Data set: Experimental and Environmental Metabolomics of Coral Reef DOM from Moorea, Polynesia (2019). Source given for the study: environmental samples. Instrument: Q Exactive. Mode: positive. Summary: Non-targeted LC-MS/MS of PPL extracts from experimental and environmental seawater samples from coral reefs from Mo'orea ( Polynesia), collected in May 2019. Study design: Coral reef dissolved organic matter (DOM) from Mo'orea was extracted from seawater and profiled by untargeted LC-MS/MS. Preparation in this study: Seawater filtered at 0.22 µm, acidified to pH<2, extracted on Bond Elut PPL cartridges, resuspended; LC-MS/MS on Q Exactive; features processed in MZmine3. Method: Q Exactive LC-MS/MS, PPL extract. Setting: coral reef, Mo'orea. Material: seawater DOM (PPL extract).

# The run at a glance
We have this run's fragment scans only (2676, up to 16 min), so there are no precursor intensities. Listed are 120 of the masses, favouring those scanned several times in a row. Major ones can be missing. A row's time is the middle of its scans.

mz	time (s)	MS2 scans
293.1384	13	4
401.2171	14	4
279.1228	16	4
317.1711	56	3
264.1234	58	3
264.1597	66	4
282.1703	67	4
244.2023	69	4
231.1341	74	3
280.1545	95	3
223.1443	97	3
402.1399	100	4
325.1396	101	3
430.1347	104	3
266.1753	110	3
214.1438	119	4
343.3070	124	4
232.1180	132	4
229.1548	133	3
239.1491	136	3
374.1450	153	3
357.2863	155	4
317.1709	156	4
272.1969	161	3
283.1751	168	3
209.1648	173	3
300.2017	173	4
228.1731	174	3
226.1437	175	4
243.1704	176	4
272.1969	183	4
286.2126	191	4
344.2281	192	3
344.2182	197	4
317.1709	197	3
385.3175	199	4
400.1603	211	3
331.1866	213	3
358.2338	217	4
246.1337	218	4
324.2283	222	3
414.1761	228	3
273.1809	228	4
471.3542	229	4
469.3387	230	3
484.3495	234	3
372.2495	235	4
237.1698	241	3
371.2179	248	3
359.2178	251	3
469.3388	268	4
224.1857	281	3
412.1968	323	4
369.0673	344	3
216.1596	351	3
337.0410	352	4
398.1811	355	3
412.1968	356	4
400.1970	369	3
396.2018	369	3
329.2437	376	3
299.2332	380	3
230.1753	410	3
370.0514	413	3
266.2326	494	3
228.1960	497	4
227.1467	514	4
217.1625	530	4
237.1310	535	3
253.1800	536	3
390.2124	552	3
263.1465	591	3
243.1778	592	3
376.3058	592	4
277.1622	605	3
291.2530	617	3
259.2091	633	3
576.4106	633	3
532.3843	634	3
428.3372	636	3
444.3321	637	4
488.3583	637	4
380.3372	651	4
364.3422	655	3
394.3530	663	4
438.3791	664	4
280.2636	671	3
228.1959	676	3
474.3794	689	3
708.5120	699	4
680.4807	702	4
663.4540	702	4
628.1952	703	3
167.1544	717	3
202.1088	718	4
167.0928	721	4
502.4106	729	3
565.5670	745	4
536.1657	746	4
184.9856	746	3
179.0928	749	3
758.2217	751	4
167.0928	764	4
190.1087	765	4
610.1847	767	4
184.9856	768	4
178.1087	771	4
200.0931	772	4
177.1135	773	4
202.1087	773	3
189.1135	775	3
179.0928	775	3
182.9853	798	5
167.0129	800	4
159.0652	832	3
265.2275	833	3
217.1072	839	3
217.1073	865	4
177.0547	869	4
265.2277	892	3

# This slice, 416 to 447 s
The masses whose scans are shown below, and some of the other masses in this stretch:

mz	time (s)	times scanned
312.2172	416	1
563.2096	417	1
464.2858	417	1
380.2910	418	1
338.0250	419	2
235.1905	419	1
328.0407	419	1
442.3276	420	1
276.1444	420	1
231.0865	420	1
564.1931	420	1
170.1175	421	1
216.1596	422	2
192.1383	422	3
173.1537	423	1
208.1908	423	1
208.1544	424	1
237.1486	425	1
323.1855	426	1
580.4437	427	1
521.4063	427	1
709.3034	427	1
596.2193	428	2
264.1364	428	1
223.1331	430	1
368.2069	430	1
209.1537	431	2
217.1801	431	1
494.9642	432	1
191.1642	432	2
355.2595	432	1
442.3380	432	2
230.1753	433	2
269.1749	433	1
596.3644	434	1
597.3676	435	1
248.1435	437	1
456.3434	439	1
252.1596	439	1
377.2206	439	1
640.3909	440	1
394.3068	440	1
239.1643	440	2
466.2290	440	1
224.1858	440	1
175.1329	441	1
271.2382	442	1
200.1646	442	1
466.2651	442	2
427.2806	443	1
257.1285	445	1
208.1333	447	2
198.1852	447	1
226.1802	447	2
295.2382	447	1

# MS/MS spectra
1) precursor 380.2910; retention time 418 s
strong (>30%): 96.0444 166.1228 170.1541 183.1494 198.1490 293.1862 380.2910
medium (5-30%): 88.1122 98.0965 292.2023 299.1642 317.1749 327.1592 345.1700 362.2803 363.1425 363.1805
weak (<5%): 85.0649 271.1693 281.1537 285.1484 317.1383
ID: Composition C21H38N3O3+; not identified further.
Assigned peaks:
  85.0649: C5H9O+
  88.1122: C5H14N+
  96.0444: C5H6NO+
  98.0965: C6H12N+
  166.1228: C10H16NO+
  170.1541: C10H20NO+
  183.1494: C10H19N2O+ loss of C11H19NO2
  198.1490: C11H20NO2+ loss of C10H18N2O
  292.2023: C16H26N3O2+ loss of C5H12O
  293.1862: C16H25N2O3+ loss of C5H13N
  362.2803: C21H36N3O2+ loss of H2O
  380.2910: C21H38N3O3+ precursor

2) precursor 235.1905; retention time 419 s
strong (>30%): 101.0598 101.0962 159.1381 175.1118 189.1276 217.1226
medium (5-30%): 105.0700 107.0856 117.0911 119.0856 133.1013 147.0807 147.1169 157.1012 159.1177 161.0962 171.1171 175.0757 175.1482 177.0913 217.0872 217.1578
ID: C12H27O4+; most likely C12H26O4 as [M+H]+. No structure assigned.

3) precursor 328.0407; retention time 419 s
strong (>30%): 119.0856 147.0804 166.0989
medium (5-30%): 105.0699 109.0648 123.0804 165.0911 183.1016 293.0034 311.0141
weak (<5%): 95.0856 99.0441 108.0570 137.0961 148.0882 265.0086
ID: Neutral losses: H2O + NH3 to 293.0034. By mass alone: 123.0804 C8H11O+, 119.0856 C9H11+, 109.0648 C7H9O+, 105.0699 C8H9+. Candidate ion formulas, none certain: C14H15ClNO4S+ 0.43.

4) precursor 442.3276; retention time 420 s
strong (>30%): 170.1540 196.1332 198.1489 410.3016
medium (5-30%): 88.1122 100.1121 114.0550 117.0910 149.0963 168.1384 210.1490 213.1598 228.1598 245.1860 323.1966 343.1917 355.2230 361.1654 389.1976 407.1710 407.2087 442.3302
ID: C23H44N3O5+; most likely C23H43N3O5 as [M+H]+. No structure assigned. Class: Fatty Acyls.
Assigned peaks:
  88.1122: C5H14N+
  100.1121: C6H14N+
  114.0550: C5H8NO2+
  117.0910: C6H13O2+
  149.0963: C10H13O+
  168.1384: C10H18NO+
  170.1540: C10H20NO+
  196.1332: C11H18NO2+
  198.1489: C11H20NO2+
  210.1490: C12H20NO2+
  213.1598: C11H21N2O2+
  228.1598: C12H22NO3+
  245.1860: C12H25N2O3+ loss of C11H19NO2
  355.2230: C18H31N2O5+ loss of C5H13N
  410.3016: C22H40N3O4+ loss of CH4O
  442.3302: C23H44N3O5+ precursor

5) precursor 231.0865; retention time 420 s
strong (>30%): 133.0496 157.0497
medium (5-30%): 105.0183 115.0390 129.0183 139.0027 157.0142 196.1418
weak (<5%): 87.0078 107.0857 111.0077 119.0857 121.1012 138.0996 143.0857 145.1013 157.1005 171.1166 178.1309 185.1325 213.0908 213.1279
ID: C10H15O6+; most likely C10H14O6 as [M+H]+. No structure assigned.
Assigned peaks:
  105.0183: C3H5O4+ loss of C7H10O2
  111.0077: C5H3O3+ loss of C5H12O3
  115.0390: C5H7O3+ loss of C5H8O3
  129.0183: C5H5O4+ loss of C5H10O2
  133.0496: C5H9O4+ loss of C5H6O2
  157.0142: C6H5O5+ loss of C4H10O
  157.0497: C7H9O4+ loss of C3H6O2

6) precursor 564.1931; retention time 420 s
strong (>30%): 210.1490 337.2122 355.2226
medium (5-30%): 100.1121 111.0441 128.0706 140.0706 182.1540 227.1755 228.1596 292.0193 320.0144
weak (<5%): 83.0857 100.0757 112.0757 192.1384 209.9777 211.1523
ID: By mass alone: 140.0706 C7H10NO2+, 128.0706 C6H10NO2+, 111.0441 C6H7O2+, 100.1121 C6H14N+.

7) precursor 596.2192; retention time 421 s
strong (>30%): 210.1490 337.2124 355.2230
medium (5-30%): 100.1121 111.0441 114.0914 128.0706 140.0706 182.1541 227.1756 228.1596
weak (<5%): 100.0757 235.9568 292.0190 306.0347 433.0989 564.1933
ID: By mass alone: 140.0706 C7H10NO2+, 128.0706 C6H10NO2+, 114.0914 C6H12NO+, 111.0441 C6H7O2+, 100.1121 C6H14N+.

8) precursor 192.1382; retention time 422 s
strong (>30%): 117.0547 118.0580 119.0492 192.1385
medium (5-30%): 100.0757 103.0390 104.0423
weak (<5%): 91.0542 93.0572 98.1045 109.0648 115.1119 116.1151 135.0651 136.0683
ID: Composition C12H18NO+; not identified further.

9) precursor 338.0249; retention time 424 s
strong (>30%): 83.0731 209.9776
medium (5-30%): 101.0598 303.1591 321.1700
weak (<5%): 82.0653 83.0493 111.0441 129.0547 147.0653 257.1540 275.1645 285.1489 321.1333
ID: Candidate ion formulas, none certain: C15H13ClNO4S+ 0.65. Top candidate: [M+H]+ of C15H12ClNO4S. Assuming C15H13ClNO4S+: assigned ions: 209.9776 C9H5ClNOS+, 129.0547 C6H9O3+, 111.0441 C6H7O2+, 101.0598 C5H9O2+.

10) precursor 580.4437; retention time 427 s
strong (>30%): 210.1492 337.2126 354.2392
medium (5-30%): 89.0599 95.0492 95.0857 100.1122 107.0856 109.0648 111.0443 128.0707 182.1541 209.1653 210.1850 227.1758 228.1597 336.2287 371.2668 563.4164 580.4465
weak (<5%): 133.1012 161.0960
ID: Best ion formula, uncertain: C31H58N5O5+.
Assigned peaks:
  95.0492: C6H7O+
  95.0857: C7H11+
  100.1122: C6H14N+
  107.0856: C8H11+
  109.0648: C7H9O+
  111.0443: C6H7O2+
  128.0707: C6H10NO2+
  133.1012: C10H13+
  161.0960: C11H13O+
  182.1541: C11H20NO+
  209.1653: C12H21N2O+
  210.1492: C12H20NO2+
  210.1850: C13H24NO+
  227.1758: C12H23N2O2+
  228.1597: C12H22NO3+
  336.2287: C18H30N3O3+
  337.2126: C18H29N2O4+
  354.2392: C18H32N3O4+
  563.4164: C31H55N4O5+ loss of NH3
  580.4465: C31H58N5O5+ precursor

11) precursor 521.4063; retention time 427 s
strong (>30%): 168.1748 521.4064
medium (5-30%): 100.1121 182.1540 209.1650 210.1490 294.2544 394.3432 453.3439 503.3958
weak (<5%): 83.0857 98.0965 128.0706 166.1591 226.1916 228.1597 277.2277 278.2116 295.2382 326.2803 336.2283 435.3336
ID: C29H53N4O4+; most likely C29H52N4O4 as [M+H]+. No structure assigned.
Assigned peaks:
  83.0857: C6H11+
  98.0965: C6H12N+
  100.1121: C6H14N+
  128.0706: C6H10NO2+
  166.1591: C11H20N+
  168.1748: C11H22N+
  182.1540: C11H20NO+
  209.1650: C12H21N2O+
  210.1490: C12H20NO2+
  226.1916: C12H24N3O+
  228.1597: C12H22NO3+
  277.2277: C17H29N2O+
  278.2116: C17H28NO2+
  294.2544: C17H32N3O+
  295.2382: C17H31N2O2+
  326.2803: C18H36N3O2+ loss of C11H17NO2
  336.2283: C18H30N3O3+ loss of C11H23NO
  394.3432: C23H44N3O2+ loss of C6H9NO2
  435.3336: C24H43N4O3+ loss of C5H10O
  453.3439: C24H45N4O4+ loss of C5H8
  503.3958: C29H51N4O3+ loss of H2O
  521.4064: C29H53N4O4+ precursor

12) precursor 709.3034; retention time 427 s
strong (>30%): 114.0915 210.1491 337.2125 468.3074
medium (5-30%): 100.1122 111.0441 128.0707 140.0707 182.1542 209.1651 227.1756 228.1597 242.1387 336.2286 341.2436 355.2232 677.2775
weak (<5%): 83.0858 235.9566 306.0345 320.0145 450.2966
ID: By mass alone: 140.0707 C7H10NO2+, 128.0707 C6H10NO2+, 114.0915 C6H12NO+, 111.0441 C6H7O2+, 100.1122 C6H14N+. Candidate ion formulas, none certain: C30H49N2O17+ 0.46.

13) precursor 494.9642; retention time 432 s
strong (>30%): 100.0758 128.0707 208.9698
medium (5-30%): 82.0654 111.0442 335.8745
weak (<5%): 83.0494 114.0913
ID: By mass alone: 128.0707 C6H10NO2+, 111.0442 C6H7O2+, 100.0758 C5H10NO+, 82.0654 C5H8N+.

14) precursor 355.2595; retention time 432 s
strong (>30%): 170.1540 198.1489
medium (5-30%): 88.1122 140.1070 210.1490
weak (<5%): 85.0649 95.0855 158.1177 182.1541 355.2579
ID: C19H35N2O4+; most likely C19H34N2O4 as [M+H]+. No structure assigned.
Assigned peaks:
  85.0649: C5H9O+
  88.1122: C5H14N+
  140.1070: C8H14NO+
  170.1540: C10H20NO+ loss of C9H15NO3
  198.1489: C11H20NO2+ loss of C8H15NO2
  210.1490: C12H20NO2+ loss of C7H15NO2
  355.2579: C19H35N2O4+ precursor

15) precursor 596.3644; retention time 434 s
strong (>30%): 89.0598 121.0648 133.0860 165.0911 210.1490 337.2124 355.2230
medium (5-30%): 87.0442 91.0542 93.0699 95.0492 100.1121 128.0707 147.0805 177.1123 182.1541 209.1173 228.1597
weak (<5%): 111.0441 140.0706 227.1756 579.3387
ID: Composition C28H54NO12+; not identified further. Class: Phenol ethers.
Assigned peaks:
  87.0442: C4H7O2+
  89.0598: C4H9O2+
  91.0542: C7H7+
  93.0699: C7H9+
  95.0492: C6H7O+
  111.0441: C6H7O2+
  121.0648: C8H9O+
  133.0860: C6H13O3+
  147.0805: C10H11O+
  165.0911: C10H13O2+
  177.1123: C8H17O4+
  182.1541: C11H20NO+
  209.1173: C12H17O3+
  210.1490: C12H20NO2+
  228.1597: C12H22NO3+
  579.3387: C28H51O12+ loss of NH3

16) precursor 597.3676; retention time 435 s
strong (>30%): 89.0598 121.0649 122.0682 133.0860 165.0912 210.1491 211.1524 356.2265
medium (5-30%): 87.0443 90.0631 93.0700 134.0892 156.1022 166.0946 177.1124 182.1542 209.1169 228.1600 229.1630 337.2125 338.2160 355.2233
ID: Composition C28H54NO12+; not identified further. Class: Phenol ethers. The selected precursor is its M+1 isotope peak.

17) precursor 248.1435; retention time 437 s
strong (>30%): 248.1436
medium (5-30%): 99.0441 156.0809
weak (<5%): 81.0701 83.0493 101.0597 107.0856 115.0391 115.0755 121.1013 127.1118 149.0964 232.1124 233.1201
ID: By mass alone: 156.0809 C11H10N+, 101.0597 C5H9O2+, 99.0441 C5H7O2+, 83.0493 C5H7O+.

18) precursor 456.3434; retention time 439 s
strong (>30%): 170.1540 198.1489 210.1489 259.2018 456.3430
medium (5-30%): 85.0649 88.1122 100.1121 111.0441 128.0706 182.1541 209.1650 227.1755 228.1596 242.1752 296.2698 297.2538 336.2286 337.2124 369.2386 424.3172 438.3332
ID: C24H46N3O5+; most likely C24H45N3O5 as [M+H]+. No structure assigned.
Assigned peaks:
  85.0649: C5H9O+
  88.1122: C5H14N+
  100.1121: C6H14N+
  111.0441: C6H7O2+
  128.0706: C6H10NO2+
  170.1540: C10H20NO+
  182.1541: C11H20NO+
  198.1489: C11H20NO2+
  209.1650: C12H21N2O+
  210.1489: C12H20NO2+
  227.1755: C12H23N2O2+
  228.1596: C12H22NO3+
  242.1752: C13H24NO3+
  259.2018: C13H27N2O3+ loss of C11H19NO2
  296.2698: C17H34N3O+ loss of C7H12O4
  297.2538: C17H33N2O2+ loss of C7H13NO3
  369.2386: C19H33N2O5+ loss of C5H13N
  424.3172: C23H42N3O4+ loss of CH4O
  438.3332: C24H44N3O4+ loss of H2O
  456.3430: C24H46N3O5+ precursor

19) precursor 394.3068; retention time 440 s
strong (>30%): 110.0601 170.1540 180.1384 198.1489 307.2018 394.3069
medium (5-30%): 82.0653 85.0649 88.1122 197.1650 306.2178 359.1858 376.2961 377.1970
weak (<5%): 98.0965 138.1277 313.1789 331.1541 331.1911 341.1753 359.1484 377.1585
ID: Composition C22H40N3O3+; not identified further.
Assigned peaks:
  82.0653: C5H8N+
  85.0649: C5H9O+
  88.1122: C5H14N+
  110.0601: C6H8NO+
  170.1540: C10H20NO+
  180.1384: C11H18NO+
  197.1650: C11H21N2O+ loss of C11H19NO2
  198.1489: C11H20NO2+ loss of C11H20N2O
  306.2178: C17H28N3O2+ loss of C5H12O
  307.2018: C17H27N2O3+ loss of C5H13N
  376.2961: C22H38N3O2+ loss of H2O
  394.3069: C22H40N3O3+ precursor

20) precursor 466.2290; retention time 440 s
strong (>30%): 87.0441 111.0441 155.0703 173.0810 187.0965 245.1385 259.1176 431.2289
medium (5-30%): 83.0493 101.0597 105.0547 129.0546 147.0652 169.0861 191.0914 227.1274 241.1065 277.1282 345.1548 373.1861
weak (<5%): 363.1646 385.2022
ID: C20H36NO11+; most likely C20H32O11 as [M+NH4]+. No structure assigned.
Candidates for C20H32O11 [M+NH4]+, with the chance of each:
  CC(O)CC(=O)OC(C)CC(=O)OC(C)CC(=O)OC(C)CC(=O)OC(C)CC(=O)O: 0.34
  not listed: 0.66
Assigned peaks:
  83.0493: C5H7O+
  87.0441: C4H7O2+
  101.0597: C5H9O2+
  105.0547: C4H9O3+
  111.0441: C6H7O2+
  129.0546: C6H9O3+
  147.0652: C6H11O4+
  155.0703: C8H11O3+
  169.0861: C9H13O3+
  173.0810: C8H13O4+
  187.0965: C9H15O4+
  191.0914: C8H15O5+
  227.1274: C12H19O4+
  241.1065: C12H17O5+
  245.1385: C12H21O5+
  259.1176: C12H19O6+
  277.1282: C12H21O7+ loss of C8H15NO4
  345.1548: C16H25O8+ loss of C4H11NO3
  363.1646: C16H27O9+ loss of C4H9NO2
  373.1861: C18H29O8+ loss of C2H7NO3

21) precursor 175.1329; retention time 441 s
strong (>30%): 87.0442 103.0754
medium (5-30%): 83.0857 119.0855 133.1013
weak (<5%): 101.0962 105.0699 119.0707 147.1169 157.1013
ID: Composition C9H19O3+; not identified further.
Assigned peaks:
  83.0857: C6H11+ loss of C3H8O3
  87.0442: C4H7O2+ loss of C5H12O
  101.0962: C6H13O+ loss of C3H6O2
  103.0754: C5H11O2+ loss of C4H8O

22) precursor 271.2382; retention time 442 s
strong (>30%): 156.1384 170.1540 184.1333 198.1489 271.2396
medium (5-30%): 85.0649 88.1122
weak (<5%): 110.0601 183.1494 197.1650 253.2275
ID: C15H31N2O2+; most likely C15H30N2O2 as [M+H]+. No structure assigned.
Candidates for C15H30N2O2 [M+H]+, with the chance of each:
  CCCCCNC(=O)CCCCC(=O)NCCCC (in silico): 0.15
  not listed: 0.85
Assigned peaks:
  85.0649: C5H9O+ loss of C10H22N2O
  88.1122: C5H14N+ loss of C10H17NO2
  156.1384: C9H18NO+ loss of C6H13NO
  170.1540: C10H20NO+ loss of C5H11NO
  183.1494: C10H19N2O+ loss of C5H12O
  184.1333: C10H18NO2+ loss of C5H13N
  197.1650: C11H21N2O+ loss of C4H10O
  198.1489: C11H20NO2+ loss of C4H11N
  253.2275: C15H29N2O+ loss of H2O
  271.2396: C15H31N2O2+ precursor

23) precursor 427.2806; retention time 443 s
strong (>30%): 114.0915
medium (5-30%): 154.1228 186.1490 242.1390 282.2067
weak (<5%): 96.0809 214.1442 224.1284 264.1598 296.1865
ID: C22H39N2O6+; most likely C22H38N2O6 as [M+H]+. No structure assigned.
Assigned peaks:
  114.0915: C6H12NO+
  154.1228: C9H16NO+
  186.1490: C10H20NO2+
  242.1390: C12H20NO4+ loss of C10H19NO2
  282.2067: C16H28NO3+ loss of C6H11NO3

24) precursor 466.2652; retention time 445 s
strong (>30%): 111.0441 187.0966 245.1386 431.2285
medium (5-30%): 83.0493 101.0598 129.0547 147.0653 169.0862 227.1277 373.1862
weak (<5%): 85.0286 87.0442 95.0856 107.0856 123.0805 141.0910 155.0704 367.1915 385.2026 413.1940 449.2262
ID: C21H40NO10+; most likely C21H36O10 as [M+NH4]+. No structure assigned.
Assigned peaks:
  83.0493: C5H7O+
  101.0598: C5H9O2+
  111.0441: C6H7O2+
  129.0547: C6H9O3+
  147.0653: C6H11O4+
  169.0862: C9H13O3+
  187.0966: C9H15O4+
  227.1277: C12H19O4+
  245.1386: C12H21O5+
  373.1862: C18H29O8+
  431.2285: C21H35O9+ loss of H2O + NH3

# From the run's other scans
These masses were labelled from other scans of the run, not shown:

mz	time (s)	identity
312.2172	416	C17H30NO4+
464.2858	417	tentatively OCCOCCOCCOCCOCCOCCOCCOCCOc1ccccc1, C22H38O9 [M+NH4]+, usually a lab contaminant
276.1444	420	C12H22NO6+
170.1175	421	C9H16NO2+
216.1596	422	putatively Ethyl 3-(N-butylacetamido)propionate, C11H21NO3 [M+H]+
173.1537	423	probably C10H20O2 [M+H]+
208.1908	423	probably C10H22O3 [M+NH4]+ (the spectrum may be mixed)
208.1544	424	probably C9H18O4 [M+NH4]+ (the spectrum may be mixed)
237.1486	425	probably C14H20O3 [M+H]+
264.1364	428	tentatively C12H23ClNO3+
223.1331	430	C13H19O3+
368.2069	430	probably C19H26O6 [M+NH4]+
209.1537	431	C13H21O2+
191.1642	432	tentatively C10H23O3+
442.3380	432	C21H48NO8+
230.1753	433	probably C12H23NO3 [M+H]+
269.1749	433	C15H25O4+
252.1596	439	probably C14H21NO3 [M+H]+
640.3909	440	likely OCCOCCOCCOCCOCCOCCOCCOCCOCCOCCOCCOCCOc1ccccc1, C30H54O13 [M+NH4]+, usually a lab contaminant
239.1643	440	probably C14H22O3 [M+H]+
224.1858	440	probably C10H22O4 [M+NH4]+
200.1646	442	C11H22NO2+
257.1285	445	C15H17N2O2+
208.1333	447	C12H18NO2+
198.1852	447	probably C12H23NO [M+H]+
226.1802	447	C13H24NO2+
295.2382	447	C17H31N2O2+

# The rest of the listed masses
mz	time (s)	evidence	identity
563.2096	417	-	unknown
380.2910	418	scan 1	C21H38N3O3+
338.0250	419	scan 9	unknown
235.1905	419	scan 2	probably C12H26O4 [M+H]+
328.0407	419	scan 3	unknown
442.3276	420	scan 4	probably C23H43N3O5 [M+H]+
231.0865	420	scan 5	probably C10H14O6 [M+H]+
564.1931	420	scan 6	unknown
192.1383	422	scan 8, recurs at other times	probably C12H18NO+ (perhaps background, or a peak's tail)
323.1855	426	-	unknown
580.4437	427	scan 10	tentatively C31H58N5O5+
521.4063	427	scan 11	probably C29H52N4O4 [M+H]+
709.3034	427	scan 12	unknown
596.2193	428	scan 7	unknown
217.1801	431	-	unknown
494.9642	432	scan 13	unknown
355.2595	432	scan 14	probably C19H34N2O4 [M+H]+
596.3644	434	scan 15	C28H54NO12+, in a PEG-type series, so probably a contaminant
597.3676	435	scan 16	perhaps an isotope peak of C28H54NO12+
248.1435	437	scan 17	unknown
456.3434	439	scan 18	probably C24H45N3O5 [M+H]+
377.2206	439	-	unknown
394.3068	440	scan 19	C22H40N3O3+
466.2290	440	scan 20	probably C20H32O11 [M+NH4]+
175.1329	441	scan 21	C9H19O3+
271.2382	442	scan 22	probably C15H30N2O2 [M+H]+
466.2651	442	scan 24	probably C21H36O10 [M+NH4]+
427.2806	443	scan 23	probably C22H38N2O6 [M+H]+